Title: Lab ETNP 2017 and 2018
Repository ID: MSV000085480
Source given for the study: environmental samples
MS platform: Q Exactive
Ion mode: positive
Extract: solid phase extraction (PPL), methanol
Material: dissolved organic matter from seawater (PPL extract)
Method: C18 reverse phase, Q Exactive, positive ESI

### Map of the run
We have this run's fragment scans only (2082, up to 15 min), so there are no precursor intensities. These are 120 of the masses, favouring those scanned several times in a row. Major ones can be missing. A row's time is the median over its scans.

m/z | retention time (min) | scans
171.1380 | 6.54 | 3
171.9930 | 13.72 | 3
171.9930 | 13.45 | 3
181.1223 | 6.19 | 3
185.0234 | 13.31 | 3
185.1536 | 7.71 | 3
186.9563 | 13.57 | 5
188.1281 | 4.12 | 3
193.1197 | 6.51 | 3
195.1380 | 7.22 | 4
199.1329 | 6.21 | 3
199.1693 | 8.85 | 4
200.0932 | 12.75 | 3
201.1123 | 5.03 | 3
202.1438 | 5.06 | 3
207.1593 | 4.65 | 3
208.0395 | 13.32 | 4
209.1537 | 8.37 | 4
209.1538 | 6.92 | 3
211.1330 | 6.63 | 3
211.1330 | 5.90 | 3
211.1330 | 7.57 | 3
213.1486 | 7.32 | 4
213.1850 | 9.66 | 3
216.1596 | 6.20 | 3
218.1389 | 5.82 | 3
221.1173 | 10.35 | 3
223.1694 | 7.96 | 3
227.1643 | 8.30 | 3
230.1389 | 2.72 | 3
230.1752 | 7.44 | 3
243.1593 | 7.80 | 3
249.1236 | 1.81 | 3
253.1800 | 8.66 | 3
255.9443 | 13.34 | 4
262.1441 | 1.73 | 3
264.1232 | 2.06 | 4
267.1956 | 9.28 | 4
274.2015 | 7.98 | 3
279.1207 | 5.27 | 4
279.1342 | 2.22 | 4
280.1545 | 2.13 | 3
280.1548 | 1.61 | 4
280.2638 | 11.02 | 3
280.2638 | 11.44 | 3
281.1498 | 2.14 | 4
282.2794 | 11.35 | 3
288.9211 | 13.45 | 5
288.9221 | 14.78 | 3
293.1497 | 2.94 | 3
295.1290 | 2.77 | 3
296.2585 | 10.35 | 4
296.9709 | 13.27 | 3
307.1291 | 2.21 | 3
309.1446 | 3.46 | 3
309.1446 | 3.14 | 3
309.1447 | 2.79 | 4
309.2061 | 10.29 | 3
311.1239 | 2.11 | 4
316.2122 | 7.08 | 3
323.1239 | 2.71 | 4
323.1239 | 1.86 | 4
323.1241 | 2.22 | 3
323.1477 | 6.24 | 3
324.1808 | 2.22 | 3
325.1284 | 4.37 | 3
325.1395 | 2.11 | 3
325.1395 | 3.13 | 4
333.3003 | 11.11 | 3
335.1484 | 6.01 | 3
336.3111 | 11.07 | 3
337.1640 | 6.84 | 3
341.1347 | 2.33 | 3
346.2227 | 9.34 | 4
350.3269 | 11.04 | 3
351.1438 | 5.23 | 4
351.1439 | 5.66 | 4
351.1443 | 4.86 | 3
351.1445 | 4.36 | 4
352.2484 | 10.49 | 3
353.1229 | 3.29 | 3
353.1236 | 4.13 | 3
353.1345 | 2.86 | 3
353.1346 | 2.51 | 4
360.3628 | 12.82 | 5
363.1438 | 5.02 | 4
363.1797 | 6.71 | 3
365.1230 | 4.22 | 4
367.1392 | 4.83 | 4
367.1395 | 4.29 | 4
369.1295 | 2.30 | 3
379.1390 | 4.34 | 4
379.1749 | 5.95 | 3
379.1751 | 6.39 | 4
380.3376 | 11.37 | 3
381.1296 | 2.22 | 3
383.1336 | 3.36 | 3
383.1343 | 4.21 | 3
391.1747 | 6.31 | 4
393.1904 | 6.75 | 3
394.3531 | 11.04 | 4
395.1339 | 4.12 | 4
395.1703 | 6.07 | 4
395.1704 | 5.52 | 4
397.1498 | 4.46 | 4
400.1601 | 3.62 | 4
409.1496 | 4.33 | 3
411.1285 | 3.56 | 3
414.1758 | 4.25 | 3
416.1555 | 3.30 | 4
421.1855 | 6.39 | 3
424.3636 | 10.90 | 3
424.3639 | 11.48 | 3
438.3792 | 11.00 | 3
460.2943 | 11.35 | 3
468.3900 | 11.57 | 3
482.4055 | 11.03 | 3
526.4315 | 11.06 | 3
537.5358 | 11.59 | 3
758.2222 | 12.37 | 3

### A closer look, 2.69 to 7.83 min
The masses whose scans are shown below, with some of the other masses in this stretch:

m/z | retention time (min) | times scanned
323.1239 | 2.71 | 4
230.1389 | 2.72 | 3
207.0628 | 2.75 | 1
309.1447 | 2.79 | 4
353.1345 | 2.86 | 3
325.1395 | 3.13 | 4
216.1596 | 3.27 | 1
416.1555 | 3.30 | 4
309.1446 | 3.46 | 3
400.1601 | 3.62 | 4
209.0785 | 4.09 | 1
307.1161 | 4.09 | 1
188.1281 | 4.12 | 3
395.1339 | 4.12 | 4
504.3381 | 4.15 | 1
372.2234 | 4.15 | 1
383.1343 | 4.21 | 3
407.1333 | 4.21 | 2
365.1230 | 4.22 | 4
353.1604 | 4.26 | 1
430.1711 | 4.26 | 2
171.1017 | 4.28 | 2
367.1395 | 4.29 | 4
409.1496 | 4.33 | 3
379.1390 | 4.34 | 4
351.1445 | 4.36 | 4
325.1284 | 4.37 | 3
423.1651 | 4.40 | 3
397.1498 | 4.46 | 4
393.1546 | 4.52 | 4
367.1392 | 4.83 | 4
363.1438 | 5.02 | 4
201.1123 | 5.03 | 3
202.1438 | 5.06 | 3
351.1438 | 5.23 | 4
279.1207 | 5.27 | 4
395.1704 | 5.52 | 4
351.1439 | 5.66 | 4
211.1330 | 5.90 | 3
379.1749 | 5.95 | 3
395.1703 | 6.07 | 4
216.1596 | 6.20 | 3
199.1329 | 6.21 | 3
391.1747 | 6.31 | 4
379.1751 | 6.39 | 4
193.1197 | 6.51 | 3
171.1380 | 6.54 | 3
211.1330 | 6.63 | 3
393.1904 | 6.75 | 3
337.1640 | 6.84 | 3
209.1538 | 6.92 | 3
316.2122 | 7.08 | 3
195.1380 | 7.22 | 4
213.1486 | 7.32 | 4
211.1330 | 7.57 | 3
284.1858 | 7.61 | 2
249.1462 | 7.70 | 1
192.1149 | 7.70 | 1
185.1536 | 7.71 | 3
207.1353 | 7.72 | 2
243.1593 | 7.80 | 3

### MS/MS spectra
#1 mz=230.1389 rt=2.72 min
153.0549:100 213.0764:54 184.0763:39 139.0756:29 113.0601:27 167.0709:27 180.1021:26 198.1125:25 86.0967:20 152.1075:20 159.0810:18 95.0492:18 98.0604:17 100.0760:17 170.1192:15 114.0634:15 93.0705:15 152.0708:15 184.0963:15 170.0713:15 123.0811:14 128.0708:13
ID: Mass differences fit CH4O to 198.1125, C2H6O to 184.0963, C3H9NO2 to 139.0756. Fragments with one fitting formula: 170.0713 C10H8N3+, 152.1075 C9H14NO+, 139.0756 C8H11O2+, 128.0708 C6H10NO2+, 113.0601 C6H9O2+, 100.0760 C5H10NO+, 98.0604 C5H8NO+, 95.0492 C6H7O+, 86.0967 C5H12N+. No confident formula. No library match.

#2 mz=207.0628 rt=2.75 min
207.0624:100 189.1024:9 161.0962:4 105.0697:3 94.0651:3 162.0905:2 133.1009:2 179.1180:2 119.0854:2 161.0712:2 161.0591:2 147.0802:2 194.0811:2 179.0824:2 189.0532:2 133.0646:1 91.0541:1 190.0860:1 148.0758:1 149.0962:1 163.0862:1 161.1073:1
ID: Tentative composition C9H12NaO4+. This ion alone may not settle the call.

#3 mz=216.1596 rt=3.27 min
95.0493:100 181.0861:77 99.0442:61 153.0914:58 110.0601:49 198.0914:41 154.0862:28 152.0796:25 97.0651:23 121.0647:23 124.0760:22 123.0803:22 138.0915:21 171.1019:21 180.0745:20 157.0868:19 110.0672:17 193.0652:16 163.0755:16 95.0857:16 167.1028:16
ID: Tentative composition C11H22NO3+.
Assigned peaks: 171.1019 C9H15O3+ (loss of C2H7N); 157.0868 C8H13O3+ (loss of C3H9N); 154.0862 C8H12NO2+; 153.0914 C9H13O2+; 138.0915 C8H12NO+; 123.0803 C8H11O+; 121.0647 C8H9O+; 110.0601 C6H8NO+; 99.0442 C5H7O2+; 97.0651 C6H9O+; 95.0857 C7H11+; 95.0493 C6H7O+

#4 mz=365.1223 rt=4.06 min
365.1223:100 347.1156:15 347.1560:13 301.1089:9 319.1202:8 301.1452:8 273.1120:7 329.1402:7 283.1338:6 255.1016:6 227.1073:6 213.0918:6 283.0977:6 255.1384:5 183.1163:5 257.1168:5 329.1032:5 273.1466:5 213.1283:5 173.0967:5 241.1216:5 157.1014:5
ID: Tentative composition C18H21O8+.
Assigned peaks: 365.1223 precursor; 329.1032 C18H17O6+ (loss of 2 H2O); 283.0977 C17H15O4+; 273.1120 C16H17O4+ (loss of C2H4O4); 257.1168 C16H17O3+; 255.1016 C16H15O3+; 241.1216 C16H17O2+; 227.1073 C15H15O2+; 213.1283 C15H17O+; 213.0918 C14H13O2+; 183.1163 C14H15+; 173.0967 C12H13O+; 157.1014 C12H13+

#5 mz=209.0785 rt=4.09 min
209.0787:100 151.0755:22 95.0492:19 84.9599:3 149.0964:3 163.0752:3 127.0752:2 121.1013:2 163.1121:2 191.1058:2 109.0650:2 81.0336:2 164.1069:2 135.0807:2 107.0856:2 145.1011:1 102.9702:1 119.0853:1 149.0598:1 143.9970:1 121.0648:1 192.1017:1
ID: Tentative composition C9H14NaO4+.
Assigned peaks: 209.0787 precursor; 151.0755 C9H11O2+; 149.0598 C9H9O2+; 135.0807 C9H11O+; 127.0752 C7H11O2+ (loss of C2H3NaO2); 121.0648 C8H9O+; 109.0650 C7H9O+; 107.0856 C8H11+; 95.0492 C6H7O+; 81.0336 C5H5O+

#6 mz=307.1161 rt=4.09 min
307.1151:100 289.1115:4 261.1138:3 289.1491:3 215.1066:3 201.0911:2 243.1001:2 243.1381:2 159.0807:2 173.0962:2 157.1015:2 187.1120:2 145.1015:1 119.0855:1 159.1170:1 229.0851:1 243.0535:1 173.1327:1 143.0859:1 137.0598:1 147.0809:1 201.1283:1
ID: Tentative composition C14H20NaO6+.
Assigned peaks: 307.1151 precursor; 243.1001 C13H16NaO3+ (loss of CH2O2 + H2O); 215.1066 C14H15O2+; 201.0911 C13H13O2+; 187.1120 C13H15O+; 173.0962 C12H13O+; 159.1170 C12H15+; 159.0807 C11H11O+; 157.1015 C12H13+; 147.0809 C10H11O+; 145.1015 C11H13+; 143.0859 C11H11+; 137.0598 C8H9O2+; 119.0855 C9H11+

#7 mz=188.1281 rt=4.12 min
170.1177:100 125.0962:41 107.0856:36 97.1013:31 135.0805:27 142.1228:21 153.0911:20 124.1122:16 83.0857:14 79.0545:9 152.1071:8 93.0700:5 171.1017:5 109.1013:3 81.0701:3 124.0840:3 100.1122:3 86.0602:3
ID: [M+H]+ of C9H17NO3; best candidate, uncertain: 9-amino-9-oxononanoic acid, NC(=O)CCCCCCCC(=O)O. Likely class: Fatty Acyls.
Structure candidates for C9H17NO3 [M+H]+, most likely first: 53% 9-amino-9-oxononanoic acid, NC(=O)CCCCCCCC(=O)O; 7% 8-amino-7-oxononanoic acid, CC(N)C(=O)CCCCCC(=O)O; 5% 8-amino-2-methyl-8-oxooctanoic acid, CC(CCCCCC(N)=O)C(=O)O; 35% not listed
Assigned peaks: 171.1017 C9H15O3+ (loss of NH3); 170.1177 C9H16NO2+ (loss of H2O); 153.0911 C9H13O2+ (loss of H2O + NH3); 152.1071 C9H14NO+ (loss of 2 H2O); 142.1228 C8H16NO+ (loss of CH2O2); 135.0805 C9H11O+ (loss of 2 H2O + NH3); 125.0962 C8H13O+ (loss of CH5NO2); 124.1122 C8H14N+ (loss of CH2O2 + H2O); 107.0856 C8H11+; 97.1013 C7H13+ (loss of C2H5NO3); 93.0700 C7H9+; 83.0857 C6H11+; 79.0545 C6H7+

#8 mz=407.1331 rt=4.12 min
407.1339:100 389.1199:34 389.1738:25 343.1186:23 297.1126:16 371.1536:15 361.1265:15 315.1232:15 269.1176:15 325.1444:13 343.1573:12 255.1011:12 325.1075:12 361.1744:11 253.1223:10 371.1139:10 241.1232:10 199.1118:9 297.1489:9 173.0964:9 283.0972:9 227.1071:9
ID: Likely calcium adduct ion: CaC18H27N2O4S+.

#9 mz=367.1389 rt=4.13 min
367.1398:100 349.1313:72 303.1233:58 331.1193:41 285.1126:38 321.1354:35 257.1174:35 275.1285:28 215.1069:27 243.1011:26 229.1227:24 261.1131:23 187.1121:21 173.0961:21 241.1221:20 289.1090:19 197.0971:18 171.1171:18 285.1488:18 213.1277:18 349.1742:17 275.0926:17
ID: C18H23O8+; most likely C18H22O8 as [M+H]+. No structure assigned.
Assigned peaks: 367.1398 precursor; 303.1233 C17H19O5+ (loss of CH2O2 + H2O); 285.1126 C17H17O4+; 275.1285 C16H19O4+ (loss of C2H4O4); 275.0926 C15H15O5+ (loss of C3H8O3); 261.1131 C15H17O4+; 257.1174 C16H17O3+; 243.1011 C15H15O3+; 241.1221 C16H17O2+; 229.1227 C15H17O2+; 215.1069 C14H15O2+; 213.1277 C15H17O+; 197.0971 C14H13O+; 187.1121 C13H15O+; 173.0961 C12H13O+; 171.1171 C13H15+

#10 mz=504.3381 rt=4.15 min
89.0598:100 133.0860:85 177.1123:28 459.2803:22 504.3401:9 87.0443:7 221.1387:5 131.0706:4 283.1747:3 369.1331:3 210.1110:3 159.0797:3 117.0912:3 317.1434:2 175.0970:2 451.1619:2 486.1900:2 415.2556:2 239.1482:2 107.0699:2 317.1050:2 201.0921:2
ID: [M+NH4]+ of C22H46O11; best candidate, uncertain: CCOCCOCCOCCOCCOCCOCCOCCOCCOCCOCCO. Likely class: Organooxygen compounds.
Structure candidates for C22H46O11 [M+NH4]+, most likely first: 64% CCOCCOCCOCCOCCOCCOCCOCCOCCOCCOCCO; 3% OCCOCCOCCOCCOCCCCOCCOCCOCCOCCOCCO; 33% not listed
Assigned peaks: 504.3401 precursor; 459.2803 C20H43O11+ (loss of C2H7N); 221.1387 C10H21O5+; 177.1123 C8H17O4+; 133.0860 C6H13O3+; 131.0706 C6H11O3+; 89.0598 C4H9O2+; 87.0443 C4H7O2+

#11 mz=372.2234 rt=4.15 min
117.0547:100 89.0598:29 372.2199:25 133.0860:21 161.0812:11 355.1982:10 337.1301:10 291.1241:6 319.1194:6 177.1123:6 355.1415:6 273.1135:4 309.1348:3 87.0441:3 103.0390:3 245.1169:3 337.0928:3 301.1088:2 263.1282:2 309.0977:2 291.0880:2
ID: Tentatively COC(=O)COCCOCCOCCOCCOCCOCCO or a related isomer (C15H30O9, [M+NH4]+). Likely class: Carboxylic acids and derivatives.
Structure candidates for C15H30O9 [M+NH4]+, most likely first: 17% COC(=O)COCCOCCOCCOCCOCCOCCO; 4% O=C(O)CCOCCOCCOCCOCCOCCOCCO; 79% not listed
Assigned peaks: 372.2199 precursor; 177.1123 C8H17O4+; 161.0812 C7H13O4+; 133.0860 C6H13O3+; 117.0547 C5H9O3+; 89.0598 C4H9O2+

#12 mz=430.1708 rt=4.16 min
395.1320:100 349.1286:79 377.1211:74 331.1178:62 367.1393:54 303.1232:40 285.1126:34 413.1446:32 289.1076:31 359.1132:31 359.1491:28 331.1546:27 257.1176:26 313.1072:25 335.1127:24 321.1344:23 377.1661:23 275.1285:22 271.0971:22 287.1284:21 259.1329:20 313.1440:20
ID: C19H28NO10+; most likely C19H24O10 as [M+NH4]+. No structure assigned.
Assigned peaks: 413.1446 C19H25O10+ (loss of NH3); 367.1393 C18H23O8+ (loss of CH5NO2); 359.1132 C19H19O7+; 349.1286 C18H21O7+; 335.1127 C17H19O7+; 331.1178 C18H19O6+; 321.1344 C17H21O6+; 313.1072 C18H17O5+; 303.1232 C17H19O5+; 289.1076 C16H17O5+; 287.1284 C17H19O4+; 285.1126 C17H17O4+; 275.1285 C16H19O4+; 271.0971 C16H15O4+; 259.1329 C16H19O3+; 257.1176 C16H17O3+

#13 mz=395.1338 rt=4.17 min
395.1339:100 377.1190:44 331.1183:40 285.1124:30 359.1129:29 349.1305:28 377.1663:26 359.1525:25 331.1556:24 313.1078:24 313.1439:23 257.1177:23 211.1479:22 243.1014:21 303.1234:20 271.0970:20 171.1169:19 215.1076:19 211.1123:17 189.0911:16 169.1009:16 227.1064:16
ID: C19H23O9+; most likely C19H22O9 as [M+H]+. No structure assigned. A better scan would help confirm this.
Assigned peaks: 395.1339 precursor; 359.1129 C19H19O7+ (loss of 2 H2O); 331.1183 C18H19O6+ (loss of CH2O2 + H2O); 313.1078 C18H17O5+; 303.1234 C17H19O5+ (loss of C2H4O4); 285.1124 C17H17O4+; 271.0970 C16H15O4+; 257.1177 C16H17O3+; 243.1014 C15H15O3+; 227.1064 C15H15O2+; 215.1076 C14H15O2+; 211.1479 C16H19+; 211.1123 C15H15O+; 189.0911 C12H13O2+; 171.1169 C13H15+; 169.1009 C13H13+

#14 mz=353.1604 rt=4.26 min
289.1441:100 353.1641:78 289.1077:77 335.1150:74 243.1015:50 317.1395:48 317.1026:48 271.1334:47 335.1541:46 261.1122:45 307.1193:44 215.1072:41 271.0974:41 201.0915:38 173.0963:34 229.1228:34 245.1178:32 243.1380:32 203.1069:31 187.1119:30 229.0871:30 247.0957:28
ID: Mass differences fit 2 H2O to 317.1395, C2H6O to 307.1193, CH2O2 + H2O to 289.1441, C6H12O6 to 173.0963. No confident formula. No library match.

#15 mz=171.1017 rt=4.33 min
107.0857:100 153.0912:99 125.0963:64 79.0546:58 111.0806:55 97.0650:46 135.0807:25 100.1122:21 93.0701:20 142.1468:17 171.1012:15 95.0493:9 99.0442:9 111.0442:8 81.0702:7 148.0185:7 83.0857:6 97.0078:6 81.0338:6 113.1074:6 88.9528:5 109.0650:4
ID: C9H15O3+; most likely C9H14O3 as [M+H]+. No structure assigned.
Assigned peaks: 171.1012 precursor; 153.0912 C9H13O2+ (loss of H2O); 135.0807 C9H11O+ (loss of 2 H2O); 125.0963 C8H13O+ (loss of CH2O2); 111.0806 C7H11O+ (loss of C2H4O2); 111.0442 C6H7O2+ (loss of C3H8O); 107.0857 C8H11+ (loss of CH2O2 + H2O); 99.0442 C5H7O2+ (loss of C4H8O); 97.0650 C6H9O+ (loss of C3H6O2); 95.0493 C6H7O+ (loss of C3H8O2); 93.0701 C7H9+ (loss of C2H6O3); 83.0857 C6H11+ (loss of C3H4O3); 81.0702 C6H9+ (loss of C3H6O3); 81.0338 C5H5O+ (loss of C4H10O2); 79.0546 C6H7+ (loss of C3H8O3)

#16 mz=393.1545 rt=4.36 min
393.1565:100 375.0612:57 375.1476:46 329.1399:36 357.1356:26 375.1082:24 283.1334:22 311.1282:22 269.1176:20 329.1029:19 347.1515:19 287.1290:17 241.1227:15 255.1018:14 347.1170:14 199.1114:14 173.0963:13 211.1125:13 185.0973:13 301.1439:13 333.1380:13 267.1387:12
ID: C20H25O8+; most likely C20H24O8 as [M+H]+. No structure assigned.
Assigned peaks: 393.1565 precursor; 329.1029 C18H17O6+; 311.1282 C19H19O4+; 301.1439 C18H21O4+ (loss of C2H4O4); 287.1290 C17H19O4+; 283.1334 C18H19O3+; 269.1176 C17H17O3+; 267.1387 C18H19O2+; 255.1018 C16H15O3+; 241.1227 C16H17O2+; 211.1125 C15H15O+; 199.1114 C14H15O+; 173.0963 C12H13O+

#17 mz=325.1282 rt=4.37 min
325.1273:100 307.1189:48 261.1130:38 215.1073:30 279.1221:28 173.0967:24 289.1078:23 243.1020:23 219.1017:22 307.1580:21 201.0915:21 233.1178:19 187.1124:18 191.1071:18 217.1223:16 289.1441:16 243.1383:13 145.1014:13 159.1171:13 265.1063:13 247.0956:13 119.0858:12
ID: C16H21O7+; most likely C16H20O7 as [M+H]+. No structure assigned.
Assigned peaks: 325.1273 precursor; 307.1189 C16H19O6+ (loss of H2O); 289.1078 C16H17O5+ (loss of 2 H2O); 279.1221 C15H19O5+ (loss of CH2O2); 261.1130 C15H17O4+ (loss of CH2O2 + H2O); 243.1020 C15H15O3+; 233.1178 C14H17O3+ (loss of C2H4O4); 219.1017 C13H15O3+; 217.1223 C14H17O2+; 215.1073 C14H15O2+; 201.0915 C13H13O2+; 191.1071 C12H15O2+; 187.1124 C13H15O+; 173.0967 C12H13O+; 159.1171 C12H15+; 145.1014 C11H13+; 119.0858 C9H11+

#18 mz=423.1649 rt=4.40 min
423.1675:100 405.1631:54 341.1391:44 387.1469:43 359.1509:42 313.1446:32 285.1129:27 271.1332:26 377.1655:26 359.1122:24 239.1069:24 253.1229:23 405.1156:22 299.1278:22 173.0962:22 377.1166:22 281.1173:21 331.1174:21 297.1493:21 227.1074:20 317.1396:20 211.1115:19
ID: Tentative composition C21H27O9+.
Assigned peaks: 423.1675 precursor; 359.1122 C19H19O7+; 341.1391 C20H21O5+; 331.1174 C18H19O6+ (loss of C3H8O3); 317.1396 C18H21O5+; 313.1446 C19H21O4+; 299.1278 C18H19O4+; 297.1493 C19H21O3+; 285.1129 C17H17O4+; 281.1173 C18H17O3+; 271.1332 C17H19O3+; 253.1229 C17H17O2+; 239.1069 C16H15O2+; 227.1074 C15H15O2+; 211.1115 C15H15O+; 173.0962 C12H13O+

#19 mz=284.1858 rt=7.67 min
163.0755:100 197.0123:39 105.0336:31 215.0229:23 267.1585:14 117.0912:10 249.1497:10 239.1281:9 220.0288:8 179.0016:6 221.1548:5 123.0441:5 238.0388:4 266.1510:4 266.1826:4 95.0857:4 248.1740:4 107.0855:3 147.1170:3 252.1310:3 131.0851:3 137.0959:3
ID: C15H26NO4+; most likely C15H22O4 as [M+NH4]+. No structure assigned. Much of the strong signal is not assigned to this ion.

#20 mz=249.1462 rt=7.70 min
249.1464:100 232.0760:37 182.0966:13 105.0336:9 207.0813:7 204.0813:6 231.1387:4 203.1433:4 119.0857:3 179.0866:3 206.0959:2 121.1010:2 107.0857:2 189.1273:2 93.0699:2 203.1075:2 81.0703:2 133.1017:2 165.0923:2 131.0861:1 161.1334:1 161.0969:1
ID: Composition C13H22NaO3+; not identified further. This ion alone may not settle the call.

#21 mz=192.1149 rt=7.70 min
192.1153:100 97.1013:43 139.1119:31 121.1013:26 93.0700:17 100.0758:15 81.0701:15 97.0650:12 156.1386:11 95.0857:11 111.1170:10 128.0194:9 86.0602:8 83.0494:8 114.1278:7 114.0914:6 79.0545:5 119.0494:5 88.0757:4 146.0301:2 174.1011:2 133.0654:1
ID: C9H19ClNO+; most likely C9H18ClNO as [M+H]+. No structure assigned.
Structure candidates for C9H18ClNO [M+H]+, most likely first: 44% 9-chlorononanamide, NC(=O)CCCCCCCCCl; 56% not listed
Assigned peaks: 192.1153 precursor; 156.1386 C9H18NO+ (loss of HCl); 114.1278 C7H16N+ (loss of C2H3ClO); 114.0914 C6H12NO+ (loss of C3H7Cl); 111.1170 C8H15+ (loss of CH4ClNO); 100.0758 C5H10NO+ (loss of C4H9Cl); 97.1013 C7H13+ (loss of C2H6ClNO); 97.0650 C6H9O+; 95.0857 C7H11+; 93.0700 C7H9+; 88.0757 C4H10NO+; 86.0602 C4H8NO+; 83.0494 C5H7O+; 81.0701 C6H9+; 79.0545 C6H7+

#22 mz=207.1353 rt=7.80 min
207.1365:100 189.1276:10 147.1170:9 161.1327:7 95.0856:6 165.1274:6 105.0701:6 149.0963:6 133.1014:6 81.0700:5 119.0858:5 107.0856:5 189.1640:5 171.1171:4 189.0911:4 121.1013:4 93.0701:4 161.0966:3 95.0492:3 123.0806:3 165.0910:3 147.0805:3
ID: C11H20NaO2+; most likely C11H20O2 as [M+Na]+. No structure assigned. This ion alone may not settle the call.
Assigned peaks: 207.1365 precursor; 165.1274 C11H17O+; 147.1170 C11H15+; 133.1014 C10H13+; 123.0806 C8H11O+; 121.1013 C9H13+; 119.0858 C9H11+; 107.0856 C8H11+; 105.0701 C8H9+; 95.0856 C7H11+; 95.0492 C6H7O+; 93.0701 C7H9+; 81.0700 C6H9+

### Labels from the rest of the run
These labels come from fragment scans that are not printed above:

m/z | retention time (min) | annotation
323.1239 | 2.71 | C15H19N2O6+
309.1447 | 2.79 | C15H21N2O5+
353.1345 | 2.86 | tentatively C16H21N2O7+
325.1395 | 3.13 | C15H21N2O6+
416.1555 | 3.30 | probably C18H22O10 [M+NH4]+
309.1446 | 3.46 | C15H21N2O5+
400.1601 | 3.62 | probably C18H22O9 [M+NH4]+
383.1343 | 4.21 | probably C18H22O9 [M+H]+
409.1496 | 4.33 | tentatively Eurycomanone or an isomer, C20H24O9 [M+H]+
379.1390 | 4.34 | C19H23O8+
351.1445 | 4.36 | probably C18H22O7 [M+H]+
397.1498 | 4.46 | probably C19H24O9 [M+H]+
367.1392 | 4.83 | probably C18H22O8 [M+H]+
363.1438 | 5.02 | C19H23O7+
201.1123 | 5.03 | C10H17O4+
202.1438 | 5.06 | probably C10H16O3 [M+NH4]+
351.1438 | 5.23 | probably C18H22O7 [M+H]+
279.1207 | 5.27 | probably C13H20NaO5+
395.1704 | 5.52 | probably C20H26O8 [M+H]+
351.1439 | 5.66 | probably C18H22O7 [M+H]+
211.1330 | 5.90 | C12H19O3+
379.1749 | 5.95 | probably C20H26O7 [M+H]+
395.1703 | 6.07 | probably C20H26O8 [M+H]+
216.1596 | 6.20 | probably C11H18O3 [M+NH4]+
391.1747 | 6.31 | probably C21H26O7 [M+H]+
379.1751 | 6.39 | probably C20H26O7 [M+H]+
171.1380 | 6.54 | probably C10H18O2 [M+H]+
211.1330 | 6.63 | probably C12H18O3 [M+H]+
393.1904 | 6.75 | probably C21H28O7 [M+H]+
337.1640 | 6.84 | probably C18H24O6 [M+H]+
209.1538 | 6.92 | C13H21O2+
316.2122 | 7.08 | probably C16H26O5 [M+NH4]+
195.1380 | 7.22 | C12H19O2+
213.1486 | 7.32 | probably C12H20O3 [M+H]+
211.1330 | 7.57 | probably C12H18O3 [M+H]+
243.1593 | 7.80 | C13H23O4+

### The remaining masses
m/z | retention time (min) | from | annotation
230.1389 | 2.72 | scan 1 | not assigned
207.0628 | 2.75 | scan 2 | tentatively C9H12NaO4+
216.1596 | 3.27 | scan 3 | tentatively C11H22NO3+
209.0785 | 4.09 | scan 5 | tentatively C9H14NaO4+
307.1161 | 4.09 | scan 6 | tentatively C14H20NaO6+
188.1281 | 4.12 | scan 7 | tentatively 9-amino-9-oxononanoic acid, C9H17NO3 [M+H]+
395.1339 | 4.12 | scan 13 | probably C19H22O9 [M+H]+
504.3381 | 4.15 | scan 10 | tentatively CCOCCOCCOCCOCCOCCOCCOCCOCCOCCOCCO, C22H46O11 [M+NH4]+, usually a lab contaminant
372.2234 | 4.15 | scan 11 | tentatively COC(=O)COCCOCCOCCOCCOCCOCCO or an isomer, C15H30O9 [M+NH4]+, usually a lab contaminant
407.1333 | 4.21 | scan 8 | probably a calcium adduct ion
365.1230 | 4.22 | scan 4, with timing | probably [M+H-H2O]+ of the molecule that gives 383.1343 (C18H22O9)
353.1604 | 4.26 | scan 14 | not assigned
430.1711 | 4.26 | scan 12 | probably C19H24O10 [M+NH4]+
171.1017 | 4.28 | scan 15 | probably C9H14O3 [M+H]+
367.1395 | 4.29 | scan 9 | probably C18H22O8 [M+H]+
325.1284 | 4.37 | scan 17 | probably C16H20O7 [M+H]+
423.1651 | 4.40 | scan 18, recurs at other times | tentatively C21H27O9+ (perhaps background, or a peak's tail)
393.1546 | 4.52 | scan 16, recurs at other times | probably C20H24O8 [M+H]+ (perhaps background, or a peak's tail)
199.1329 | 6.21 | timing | probably [M+H]+ of the molecule that gives 216.1596 (C11H18O3)
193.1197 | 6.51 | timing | probably [M+Na]+ of the molecule that gives 171.1380 (C10H18O2)
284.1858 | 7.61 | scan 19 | probably C15H22O4 [M+NH4]+ (the spectrum may be mixed)
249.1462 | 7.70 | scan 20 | probably C13H22NaO3+
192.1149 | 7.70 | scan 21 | probably C9H18ClNO [M+H]+
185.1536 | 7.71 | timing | probably [M+H]+ of the molecule that gives 207.1353 (C11H20O2)
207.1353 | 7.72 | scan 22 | probably C11H20O2 [M+Na]+

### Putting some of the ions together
- At 4.21 min, 2 masses probably come from one molecule, C18H22O9: 383.1343 [M+H]+ and 365.1230 [M+H-H2O]+.
- At 6.20 min, 2 masses probably come from one molecule, C11H18O3: 216.1596 [M+NH4]+ and 199.1329 [M+H]+.
- At 6.54 min, 2 masses probably come from one molecule, C10H18O2: 171.1380 [M+H]+ and 193.1197 [M+Na]+.
- At 7.72 min, 2 masses probably come from one molecule, C11H20O2: 207.1353 [M+Na]+ and 185.1536 [M+H]+.